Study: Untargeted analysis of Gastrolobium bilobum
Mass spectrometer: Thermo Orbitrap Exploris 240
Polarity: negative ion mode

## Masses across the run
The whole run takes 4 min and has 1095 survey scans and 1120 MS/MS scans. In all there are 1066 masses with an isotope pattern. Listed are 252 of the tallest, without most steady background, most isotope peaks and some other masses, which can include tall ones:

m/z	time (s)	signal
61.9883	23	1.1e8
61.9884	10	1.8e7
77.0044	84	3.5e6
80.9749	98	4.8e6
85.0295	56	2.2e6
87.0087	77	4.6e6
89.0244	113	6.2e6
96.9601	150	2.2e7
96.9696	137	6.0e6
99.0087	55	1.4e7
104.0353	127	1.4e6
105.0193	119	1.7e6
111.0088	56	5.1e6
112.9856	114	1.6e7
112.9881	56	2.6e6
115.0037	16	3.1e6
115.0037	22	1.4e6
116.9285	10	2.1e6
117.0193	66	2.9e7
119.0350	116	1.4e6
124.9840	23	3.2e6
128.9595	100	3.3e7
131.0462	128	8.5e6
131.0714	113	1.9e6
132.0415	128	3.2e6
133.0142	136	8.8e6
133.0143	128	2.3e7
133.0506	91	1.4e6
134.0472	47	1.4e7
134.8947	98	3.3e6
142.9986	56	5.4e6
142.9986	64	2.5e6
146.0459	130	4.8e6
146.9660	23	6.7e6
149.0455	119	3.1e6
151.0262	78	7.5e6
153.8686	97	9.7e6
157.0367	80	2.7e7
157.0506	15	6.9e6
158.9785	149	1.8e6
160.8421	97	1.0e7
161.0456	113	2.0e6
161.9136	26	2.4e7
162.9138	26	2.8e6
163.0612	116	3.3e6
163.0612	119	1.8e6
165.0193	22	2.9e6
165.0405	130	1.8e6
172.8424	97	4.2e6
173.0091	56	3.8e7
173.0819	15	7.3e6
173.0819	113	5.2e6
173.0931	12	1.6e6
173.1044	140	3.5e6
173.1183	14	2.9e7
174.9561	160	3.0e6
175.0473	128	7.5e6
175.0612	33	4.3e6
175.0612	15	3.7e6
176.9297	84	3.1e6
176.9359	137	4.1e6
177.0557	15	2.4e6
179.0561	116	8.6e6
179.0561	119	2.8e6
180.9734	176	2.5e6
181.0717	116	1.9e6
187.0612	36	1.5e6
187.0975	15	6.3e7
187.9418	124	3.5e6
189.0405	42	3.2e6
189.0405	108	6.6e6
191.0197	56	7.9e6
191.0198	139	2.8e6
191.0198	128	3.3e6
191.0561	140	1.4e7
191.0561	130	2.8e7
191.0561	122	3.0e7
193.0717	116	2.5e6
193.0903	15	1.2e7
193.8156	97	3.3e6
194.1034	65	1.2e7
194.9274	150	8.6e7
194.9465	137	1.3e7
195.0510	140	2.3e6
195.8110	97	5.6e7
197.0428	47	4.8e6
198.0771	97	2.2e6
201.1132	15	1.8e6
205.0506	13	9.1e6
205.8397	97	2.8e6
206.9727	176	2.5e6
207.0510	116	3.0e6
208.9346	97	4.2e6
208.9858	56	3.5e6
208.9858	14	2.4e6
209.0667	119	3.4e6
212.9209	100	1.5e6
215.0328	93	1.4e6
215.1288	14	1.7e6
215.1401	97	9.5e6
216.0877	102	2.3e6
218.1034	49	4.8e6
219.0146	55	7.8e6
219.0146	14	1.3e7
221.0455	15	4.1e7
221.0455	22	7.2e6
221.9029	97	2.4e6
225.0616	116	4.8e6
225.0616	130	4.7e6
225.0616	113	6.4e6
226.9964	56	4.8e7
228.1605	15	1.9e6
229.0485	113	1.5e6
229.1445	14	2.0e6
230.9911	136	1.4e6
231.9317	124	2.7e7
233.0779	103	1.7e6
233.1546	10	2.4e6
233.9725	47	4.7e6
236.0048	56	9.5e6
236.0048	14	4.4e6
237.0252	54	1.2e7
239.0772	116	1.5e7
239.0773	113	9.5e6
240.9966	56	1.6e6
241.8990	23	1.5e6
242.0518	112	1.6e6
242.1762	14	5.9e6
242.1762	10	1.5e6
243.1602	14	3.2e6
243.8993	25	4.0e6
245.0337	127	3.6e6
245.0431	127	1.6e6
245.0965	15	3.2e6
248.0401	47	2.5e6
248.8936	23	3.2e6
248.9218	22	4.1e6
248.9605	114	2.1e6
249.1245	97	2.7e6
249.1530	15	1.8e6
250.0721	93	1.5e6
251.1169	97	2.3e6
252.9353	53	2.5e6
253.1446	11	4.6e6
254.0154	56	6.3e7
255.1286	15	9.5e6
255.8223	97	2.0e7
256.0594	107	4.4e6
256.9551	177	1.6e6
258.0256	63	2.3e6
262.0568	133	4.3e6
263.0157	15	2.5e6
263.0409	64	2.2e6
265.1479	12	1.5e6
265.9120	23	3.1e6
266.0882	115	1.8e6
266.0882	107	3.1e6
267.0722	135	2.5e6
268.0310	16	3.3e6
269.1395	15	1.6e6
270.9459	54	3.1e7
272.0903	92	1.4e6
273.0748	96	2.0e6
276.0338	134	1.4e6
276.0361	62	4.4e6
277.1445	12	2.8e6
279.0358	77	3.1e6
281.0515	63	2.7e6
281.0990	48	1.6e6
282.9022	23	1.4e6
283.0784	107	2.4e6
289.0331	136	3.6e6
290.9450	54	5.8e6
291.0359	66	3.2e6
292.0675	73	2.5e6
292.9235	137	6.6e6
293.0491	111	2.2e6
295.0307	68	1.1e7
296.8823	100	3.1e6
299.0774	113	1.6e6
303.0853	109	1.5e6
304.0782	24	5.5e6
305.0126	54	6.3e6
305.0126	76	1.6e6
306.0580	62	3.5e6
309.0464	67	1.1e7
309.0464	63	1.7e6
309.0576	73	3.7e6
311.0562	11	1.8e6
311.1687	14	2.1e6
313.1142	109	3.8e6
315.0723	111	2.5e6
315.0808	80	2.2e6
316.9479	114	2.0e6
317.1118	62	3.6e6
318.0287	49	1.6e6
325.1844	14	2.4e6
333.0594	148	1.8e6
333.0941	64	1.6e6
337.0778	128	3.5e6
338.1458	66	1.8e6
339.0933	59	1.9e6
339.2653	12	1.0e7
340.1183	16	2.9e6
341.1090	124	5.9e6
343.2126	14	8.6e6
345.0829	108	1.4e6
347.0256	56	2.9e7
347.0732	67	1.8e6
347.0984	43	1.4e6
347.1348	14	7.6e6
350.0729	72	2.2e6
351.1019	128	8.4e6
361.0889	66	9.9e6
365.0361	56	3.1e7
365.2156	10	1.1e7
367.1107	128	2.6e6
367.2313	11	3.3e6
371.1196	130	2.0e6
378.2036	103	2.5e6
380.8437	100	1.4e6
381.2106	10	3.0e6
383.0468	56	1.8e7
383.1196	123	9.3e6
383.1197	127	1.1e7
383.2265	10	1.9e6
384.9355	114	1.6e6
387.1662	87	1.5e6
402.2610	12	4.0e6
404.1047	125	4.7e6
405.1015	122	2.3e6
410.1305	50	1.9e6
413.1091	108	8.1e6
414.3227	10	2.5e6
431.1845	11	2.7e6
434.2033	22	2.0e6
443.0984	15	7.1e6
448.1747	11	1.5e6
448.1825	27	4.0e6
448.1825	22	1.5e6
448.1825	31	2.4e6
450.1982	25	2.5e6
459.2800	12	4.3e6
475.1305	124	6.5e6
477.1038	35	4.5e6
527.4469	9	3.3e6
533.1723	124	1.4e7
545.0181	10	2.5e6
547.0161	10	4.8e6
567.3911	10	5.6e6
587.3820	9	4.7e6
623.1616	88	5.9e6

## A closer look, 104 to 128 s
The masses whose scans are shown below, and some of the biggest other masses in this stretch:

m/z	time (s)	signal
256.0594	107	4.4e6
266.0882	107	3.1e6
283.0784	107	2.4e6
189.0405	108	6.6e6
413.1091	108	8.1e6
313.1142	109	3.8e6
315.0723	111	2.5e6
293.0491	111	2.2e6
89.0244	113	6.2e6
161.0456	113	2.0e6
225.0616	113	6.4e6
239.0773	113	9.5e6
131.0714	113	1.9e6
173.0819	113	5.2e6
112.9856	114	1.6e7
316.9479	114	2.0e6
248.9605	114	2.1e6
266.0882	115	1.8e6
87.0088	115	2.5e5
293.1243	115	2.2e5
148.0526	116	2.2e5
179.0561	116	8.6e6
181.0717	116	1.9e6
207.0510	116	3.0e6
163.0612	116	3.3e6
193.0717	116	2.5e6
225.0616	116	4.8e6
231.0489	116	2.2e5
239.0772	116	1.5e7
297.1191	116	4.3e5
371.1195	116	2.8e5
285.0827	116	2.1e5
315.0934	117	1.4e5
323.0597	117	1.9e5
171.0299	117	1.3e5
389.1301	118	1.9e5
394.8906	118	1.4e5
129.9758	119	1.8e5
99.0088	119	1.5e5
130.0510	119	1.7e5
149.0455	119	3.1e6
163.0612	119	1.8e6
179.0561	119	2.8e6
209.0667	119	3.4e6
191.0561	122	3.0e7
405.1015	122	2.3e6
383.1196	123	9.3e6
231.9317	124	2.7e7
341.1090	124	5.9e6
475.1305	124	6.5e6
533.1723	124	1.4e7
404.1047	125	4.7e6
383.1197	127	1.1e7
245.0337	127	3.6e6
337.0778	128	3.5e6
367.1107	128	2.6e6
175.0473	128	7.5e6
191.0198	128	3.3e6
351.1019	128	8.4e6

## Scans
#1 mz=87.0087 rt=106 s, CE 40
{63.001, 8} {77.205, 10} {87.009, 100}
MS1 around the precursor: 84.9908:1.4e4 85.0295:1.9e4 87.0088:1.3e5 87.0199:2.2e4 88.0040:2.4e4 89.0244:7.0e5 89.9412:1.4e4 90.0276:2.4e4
Tentative composition C3H3O3-. Possibly formed in the source.

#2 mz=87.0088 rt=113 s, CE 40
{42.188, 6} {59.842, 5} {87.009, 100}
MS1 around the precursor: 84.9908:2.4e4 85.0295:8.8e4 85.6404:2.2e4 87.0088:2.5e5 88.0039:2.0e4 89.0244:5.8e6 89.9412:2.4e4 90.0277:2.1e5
Ion formula C3H3O3-; adduct and structure open. Possibly formed in the source.

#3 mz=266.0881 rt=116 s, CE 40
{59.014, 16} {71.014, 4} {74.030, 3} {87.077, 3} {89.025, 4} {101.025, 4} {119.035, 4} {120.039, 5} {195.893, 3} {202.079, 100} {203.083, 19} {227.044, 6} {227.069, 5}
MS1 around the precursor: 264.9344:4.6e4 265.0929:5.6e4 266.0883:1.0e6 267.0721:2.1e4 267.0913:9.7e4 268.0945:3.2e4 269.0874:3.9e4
Ion formula C9H16NO8-; adduct and structure open. Much of the strong signal is not assigned to this ion.

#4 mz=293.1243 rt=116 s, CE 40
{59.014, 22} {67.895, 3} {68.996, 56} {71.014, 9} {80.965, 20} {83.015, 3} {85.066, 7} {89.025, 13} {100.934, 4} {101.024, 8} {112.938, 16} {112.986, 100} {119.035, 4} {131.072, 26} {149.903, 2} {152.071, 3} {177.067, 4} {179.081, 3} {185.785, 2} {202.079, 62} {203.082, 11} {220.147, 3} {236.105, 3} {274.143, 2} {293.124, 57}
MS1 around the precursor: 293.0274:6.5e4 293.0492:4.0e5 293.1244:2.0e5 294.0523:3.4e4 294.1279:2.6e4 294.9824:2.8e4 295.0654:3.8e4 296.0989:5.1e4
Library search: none. No confident formula. By mass alone: 131.072 C6H11O3-, 101.024 C4H5O3-, 89.025 C3H5O3-, 85.066 C5H9O-, 71.014 C3H3O2-, 59.014 C2H3O2-. The spectrum may be mixed.

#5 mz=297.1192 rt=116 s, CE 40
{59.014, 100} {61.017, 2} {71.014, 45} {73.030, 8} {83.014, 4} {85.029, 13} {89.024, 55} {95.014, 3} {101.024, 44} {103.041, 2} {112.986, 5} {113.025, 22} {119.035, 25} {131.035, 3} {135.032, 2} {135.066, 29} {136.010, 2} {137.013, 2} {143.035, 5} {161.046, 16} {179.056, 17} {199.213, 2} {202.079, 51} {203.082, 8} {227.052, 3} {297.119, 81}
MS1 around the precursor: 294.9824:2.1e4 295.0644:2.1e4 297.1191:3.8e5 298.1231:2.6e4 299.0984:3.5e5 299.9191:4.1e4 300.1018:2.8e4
Ion C11H21O9-, likely [M-H]- of C11H22O9; structure open.
Peak formulas, by exact mass: 59.014 C2H3O2-; 71.014 C3H3O2-; 73.030 C3H5O2-; 83.014 C4H3O2-; 85.029 C4H5O2-; 89.024 C3H5O3-; 101.024 C4H5O3- loss of C7H16O6; 113.025 C5H5O3-; 119.035 C4H7O4- loss of C7H14O5; 135.066 C5H11O4- loss of C6H10O5; 143.035 C6H7O4-; 161.046 C6H9O5- loss of C5H12O4; 179.056 C6H11O6- loss of C5H10O3; 297.119 C11H21O9- (precursor)

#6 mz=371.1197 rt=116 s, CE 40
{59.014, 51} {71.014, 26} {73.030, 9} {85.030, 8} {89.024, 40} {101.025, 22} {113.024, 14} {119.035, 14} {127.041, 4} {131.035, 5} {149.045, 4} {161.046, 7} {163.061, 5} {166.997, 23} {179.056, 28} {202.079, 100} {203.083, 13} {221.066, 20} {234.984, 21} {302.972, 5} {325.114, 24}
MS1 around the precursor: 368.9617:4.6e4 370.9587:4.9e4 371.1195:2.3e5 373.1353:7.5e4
Ion formula C13H23O12-; adduct and structure open.
Peak formulas, by exact mass: 59.014 C2H3O2-; 71.014 C3H3O2-; 73.030 C3H5O2-; 85.030 C4H5O2-; 89.024 C3H5O3-; 101.025 C4H5O3-; 113.024 C5H5O3-; 119.035 C4H7O4-; 131.035 C5H7O4-; 161.046 C6H9O5-; 163.061 C6H11O5-; 179.056 C6H11O6- loss of C7H12O6; 221.066 C8H13O7- loss of C5H10O5; 325.114 C12H21O10- loss of CH2O2

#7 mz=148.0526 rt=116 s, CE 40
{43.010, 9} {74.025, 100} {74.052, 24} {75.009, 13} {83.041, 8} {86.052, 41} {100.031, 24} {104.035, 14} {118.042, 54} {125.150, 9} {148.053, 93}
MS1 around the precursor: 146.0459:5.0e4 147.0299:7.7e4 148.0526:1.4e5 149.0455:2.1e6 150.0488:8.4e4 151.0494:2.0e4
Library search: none. No confident formula. Neutral losses: CH2O to 118.042, C2H2O3 to 74.052.

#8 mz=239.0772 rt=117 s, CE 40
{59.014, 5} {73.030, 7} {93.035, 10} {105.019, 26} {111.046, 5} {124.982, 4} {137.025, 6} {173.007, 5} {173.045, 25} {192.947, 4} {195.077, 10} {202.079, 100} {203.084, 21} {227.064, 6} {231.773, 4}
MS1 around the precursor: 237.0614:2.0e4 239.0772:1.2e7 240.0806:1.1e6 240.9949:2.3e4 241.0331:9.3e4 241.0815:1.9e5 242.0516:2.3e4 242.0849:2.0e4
Ion formula C8H15O8-; adduct and structure open. Much of the strong signal is not assigned to this ion.

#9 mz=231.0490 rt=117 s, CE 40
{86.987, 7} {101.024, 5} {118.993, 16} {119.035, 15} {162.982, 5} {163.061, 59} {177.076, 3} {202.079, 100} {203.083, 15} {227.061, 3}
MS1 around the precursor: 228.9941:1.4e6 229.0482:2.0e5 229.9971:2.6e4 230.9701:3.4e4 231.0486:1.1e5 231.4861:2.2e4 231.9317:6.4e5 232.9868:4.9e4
Tentative composition C7H12NaO7-. This ion alone may not settle the call. Much of the strong signal is not assigned to this ion.

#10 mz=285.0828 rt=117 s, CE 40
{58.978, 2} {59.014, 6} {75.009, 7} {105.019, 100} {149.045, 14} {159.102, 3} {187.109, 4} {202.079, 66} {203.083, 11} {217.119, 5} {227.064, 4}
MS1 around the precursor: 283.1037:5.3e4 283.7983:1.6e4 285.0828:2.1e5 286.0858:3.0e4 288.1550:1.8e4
Tentative composition C9H17O10-.
Peak formulas, by exact mass: 59.014 C2H3O2-; 75.009 C2H3O3-; 105.019 C3H5O4- loss of C6H12O6; 149.045 C5H9O5- loss of C4H8O5

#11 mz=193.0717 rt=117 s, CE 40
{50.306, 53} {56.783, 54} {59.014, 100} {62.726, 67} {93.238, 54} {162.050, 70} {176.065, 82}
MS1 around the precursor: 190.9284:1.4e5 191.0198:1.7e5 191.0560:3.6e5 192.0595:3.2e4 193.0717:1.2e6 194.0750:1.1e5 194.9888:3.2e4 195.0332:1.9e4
Ion C7H13O6-, likely [M-H]- of C7H14O6; structure open. Much of the strong signal is not assigned to this ion.

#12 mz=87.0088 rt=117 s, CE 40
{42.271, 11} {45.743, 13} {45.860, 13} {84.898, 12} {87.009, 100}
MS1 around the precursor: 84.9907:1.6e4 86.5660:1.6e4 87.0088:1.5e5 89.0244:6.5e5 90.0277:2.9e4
Ion formula C3H3O3-; adduct and structure open. Possibly formed in the source.

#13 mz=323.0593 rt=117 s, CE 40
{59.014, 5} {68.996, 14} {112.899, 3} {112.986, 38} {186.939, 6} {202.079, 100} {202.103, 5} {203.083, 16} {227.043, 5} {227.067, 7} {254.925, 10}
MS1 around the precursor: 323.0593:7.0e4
Ion formula C9H14F3O9-; adduct and structure open. This ion alone may not settle the call. Much of the strong signal is not assigned to this ion.

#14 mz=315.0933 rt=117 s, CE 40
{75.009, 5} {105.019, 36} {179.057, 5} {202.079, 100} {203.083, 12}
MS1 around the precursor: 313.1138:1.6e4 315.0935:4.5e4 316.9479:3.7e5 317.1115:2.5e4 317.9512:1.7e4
Ion formula C10H19O11-; adduct and structure open. This ion alone may not settle the call. Much of the strong signal is not assigned to this ion.

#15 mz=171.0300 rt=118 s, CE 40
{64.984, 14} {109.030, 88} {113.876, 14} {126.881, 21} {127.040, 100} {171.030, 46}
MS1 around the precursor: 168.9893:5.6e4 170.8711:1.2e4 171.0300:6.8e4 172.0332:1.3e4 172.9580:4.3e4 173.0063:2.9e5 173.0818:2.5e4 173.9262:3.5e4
[M-H]- of C7H8O5; a weak lead is 3-dehydroshikimate, O=C(O)C1=CC(=O)C(O)C(O)C1 or something close to it.
Peak formulas, by exact mass: 109.030 C6H5O2- loss of CH2O3; 127.040 C6H7O3- loss of CO2; 171.030 C7H7O5- (precursor)
Chance of each structure for C7H8O5 [M-H]-: 3-dehydroshikimate, O=C(O)C1=CC(=O)C(O)C(O)C1: 41%; 3,4,5-trihydroxycyclohexa-1,3-diene-1-carboxylic acid, O=C(O)C1=CC(O)=C(O)C(O)C1: 13%; 3,4-dihydroxy-5-oxocyclohex-3-ene-1-carboxylic acid, O=C1CC(C(=O)O)CC(O)=C1O: 10%; none of these: 36%

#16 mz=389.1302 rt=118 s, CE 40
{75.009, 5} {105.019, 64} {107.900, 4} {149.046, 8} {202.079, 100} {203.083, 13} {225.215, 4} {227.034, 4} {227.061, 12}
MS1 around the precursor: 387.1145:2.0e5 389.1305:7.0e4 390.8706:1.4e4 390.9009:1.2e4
Ion formula C13H25O13-; adduct and structure open. This ion alone may not settle the call. Much of the strong signal is not assigned to this ion.

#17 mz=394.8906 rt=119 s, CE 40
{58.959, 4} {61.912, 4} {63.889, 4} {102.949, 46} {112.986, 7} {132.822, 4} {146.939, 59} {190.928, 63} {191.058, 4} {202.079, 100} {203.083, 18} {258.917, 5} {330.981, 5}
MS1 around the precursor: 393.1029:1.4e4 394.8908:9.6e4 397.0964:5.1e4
Likely inorganic or metal-containing ion.

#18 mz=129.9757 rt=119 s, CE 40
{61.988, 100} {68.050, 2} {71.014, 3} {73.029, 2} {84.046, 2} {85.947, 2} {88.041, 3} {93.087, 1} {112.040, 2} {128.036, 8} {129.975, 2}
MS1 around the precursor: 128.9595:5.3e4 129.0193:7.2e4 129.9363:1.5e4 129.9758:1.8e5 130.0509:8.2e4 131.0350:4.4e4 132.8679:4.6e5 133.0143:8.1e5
Probably not a sample metabolite as such: salt cluster ion, CHNO5Na-. This scan alone may not settle the call.

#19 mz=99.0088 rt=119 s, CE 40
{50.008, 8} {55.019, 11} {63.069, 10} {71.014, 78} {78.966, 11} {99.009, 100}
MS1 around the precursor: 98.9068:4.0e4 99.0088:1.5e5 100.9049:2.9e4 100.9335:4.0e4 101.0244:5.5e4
Ion formula C4H3O3-; adduct and structure open.
Peak formulas, by exact mass: 55.019 C3H3O- loss of CO2; 71.014 C3H3O2- loss of CO; 99.009 C4H3O3- (precursor)

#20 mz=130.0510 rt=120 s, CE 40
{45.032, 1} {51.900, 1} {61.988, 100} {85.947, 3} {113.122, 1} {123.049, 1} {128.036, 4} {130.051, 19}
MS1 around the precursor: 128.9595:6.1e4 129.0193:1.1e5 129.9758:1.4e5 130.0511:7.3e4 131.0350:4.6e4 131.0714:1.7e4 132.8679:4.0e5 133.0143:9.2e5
Ion formula C5H8NO3-; adduct and structure open.

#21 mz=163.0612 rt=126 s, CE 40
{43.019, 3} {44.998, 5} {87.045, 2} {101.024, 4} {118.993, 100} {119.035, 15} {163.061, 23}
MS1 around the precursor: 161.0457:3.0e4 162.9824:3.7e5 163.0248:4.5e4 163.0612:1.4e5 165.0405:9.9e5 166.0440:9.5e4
Ion formula C6H11O5-; adduct and structure open. Much of the strong signal is not assigned to this ion. The spectrum may be mixed.

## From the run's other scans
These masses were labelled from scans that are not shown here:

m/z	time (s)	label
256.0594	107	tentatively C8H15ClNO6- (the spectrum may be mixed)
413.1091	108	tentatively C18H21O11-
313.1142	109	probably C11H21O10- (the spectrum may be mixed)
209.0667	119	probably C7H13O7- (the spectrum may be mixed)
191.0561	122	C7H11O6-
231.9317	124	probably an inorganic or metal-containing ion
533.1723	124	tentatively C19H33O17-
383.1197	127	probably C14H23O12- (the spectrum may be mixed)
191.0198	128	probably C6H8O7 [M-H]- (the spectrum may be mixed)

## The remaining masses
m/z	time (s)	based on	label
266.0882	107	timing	probably [M+HCOO]- of the molecule that gives 256.0594 (tentatively C8H15NO6)
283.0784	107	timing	probably [M+NO3]- of the molecule that gives 256.0594 (tentatively C8H15NO6)
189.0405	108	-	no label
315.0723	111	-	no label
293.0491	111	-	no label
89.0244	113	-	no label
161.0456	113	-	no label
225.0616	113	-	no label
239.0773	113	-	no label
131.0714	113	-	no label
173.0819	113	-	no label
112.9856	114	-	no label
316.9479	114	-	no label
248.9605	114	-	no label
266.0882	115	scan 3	probably C9H16NO8- (the spectrum may be mixed)
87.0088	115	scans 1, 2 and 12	tentatively C3H3O3-
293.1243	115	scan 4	no label
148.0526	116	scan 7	no label
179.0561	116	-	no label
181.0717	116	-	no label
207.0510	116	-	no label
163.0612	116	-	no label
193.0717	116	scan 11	probably C7H14O6 [M-H]- (the spectrum may be mixed)
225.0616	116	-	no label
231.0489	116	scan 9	tentatively C7H12NaO7- (the spectrum may be mixed)
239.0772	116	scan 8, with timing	probably [M+HCOO]- of the molecule that gives 193.0717 (C7H14O6)
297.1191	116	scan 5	probably C11H22O9 [M-H]-
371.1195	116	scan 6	C13H23O12-
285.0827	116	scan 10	tentatively C9H17O10-
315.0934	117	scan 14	probably C10H19O11- (the spectrum may be mixed)
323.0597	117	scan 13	probably C9H14F3O9- (the spectrum may be mixed)
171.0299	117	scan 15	tentatively 3-dehydroshikimate or an isomer, C7H8O5 [M-H]-
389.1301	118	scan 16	probably C13H25O13- (the spectrum may be mixed)
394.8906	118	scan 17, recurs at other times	probably an inorganic or metal-containing ion (perhaps background, or a peak's tail)
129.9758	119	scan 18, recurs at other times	probably a salt cluster ion (perhaps background, or a peak's tail)
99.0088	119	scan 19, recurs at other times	C4H3O3- (perhaps background, or a peak's tail)
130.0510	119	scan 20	C5H8NO3-
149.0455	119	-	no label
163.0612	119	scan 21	probably C6H11O5- (the spectrum may be mixed)
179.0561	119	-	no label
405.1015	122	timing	probably [2M+Na-2H]- of the molecule that gives 191.0561 (C7H12O6)
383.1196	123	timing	probably [2M-H]- of the molecule that gives 191.0561 (C7H12O6)
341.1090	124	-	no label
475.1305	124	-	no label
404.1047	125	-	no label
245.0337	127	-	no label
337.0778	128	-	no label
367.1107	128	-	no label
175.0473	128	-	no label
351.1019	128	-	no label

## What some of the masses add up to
- At 107 s, 3 masses probably come from one molecule, C8H15NO6: 256.0594 [M+Cl]-, 266.0882 [M+HCOO]- and 283.0784 [M+NO3]-.
- At 116 s, 2 masses probably come from one molecule, C7H14O6: 193.0717 [M-H]- and 239.0772 [M+HCOO]-.
- At 122 s, 3 masses probably come from one molecule, C7H12O6: 191.0561 [M-H]-, 383.1196 [2M-H]- and 405.1015 [2M+Na-2H]-.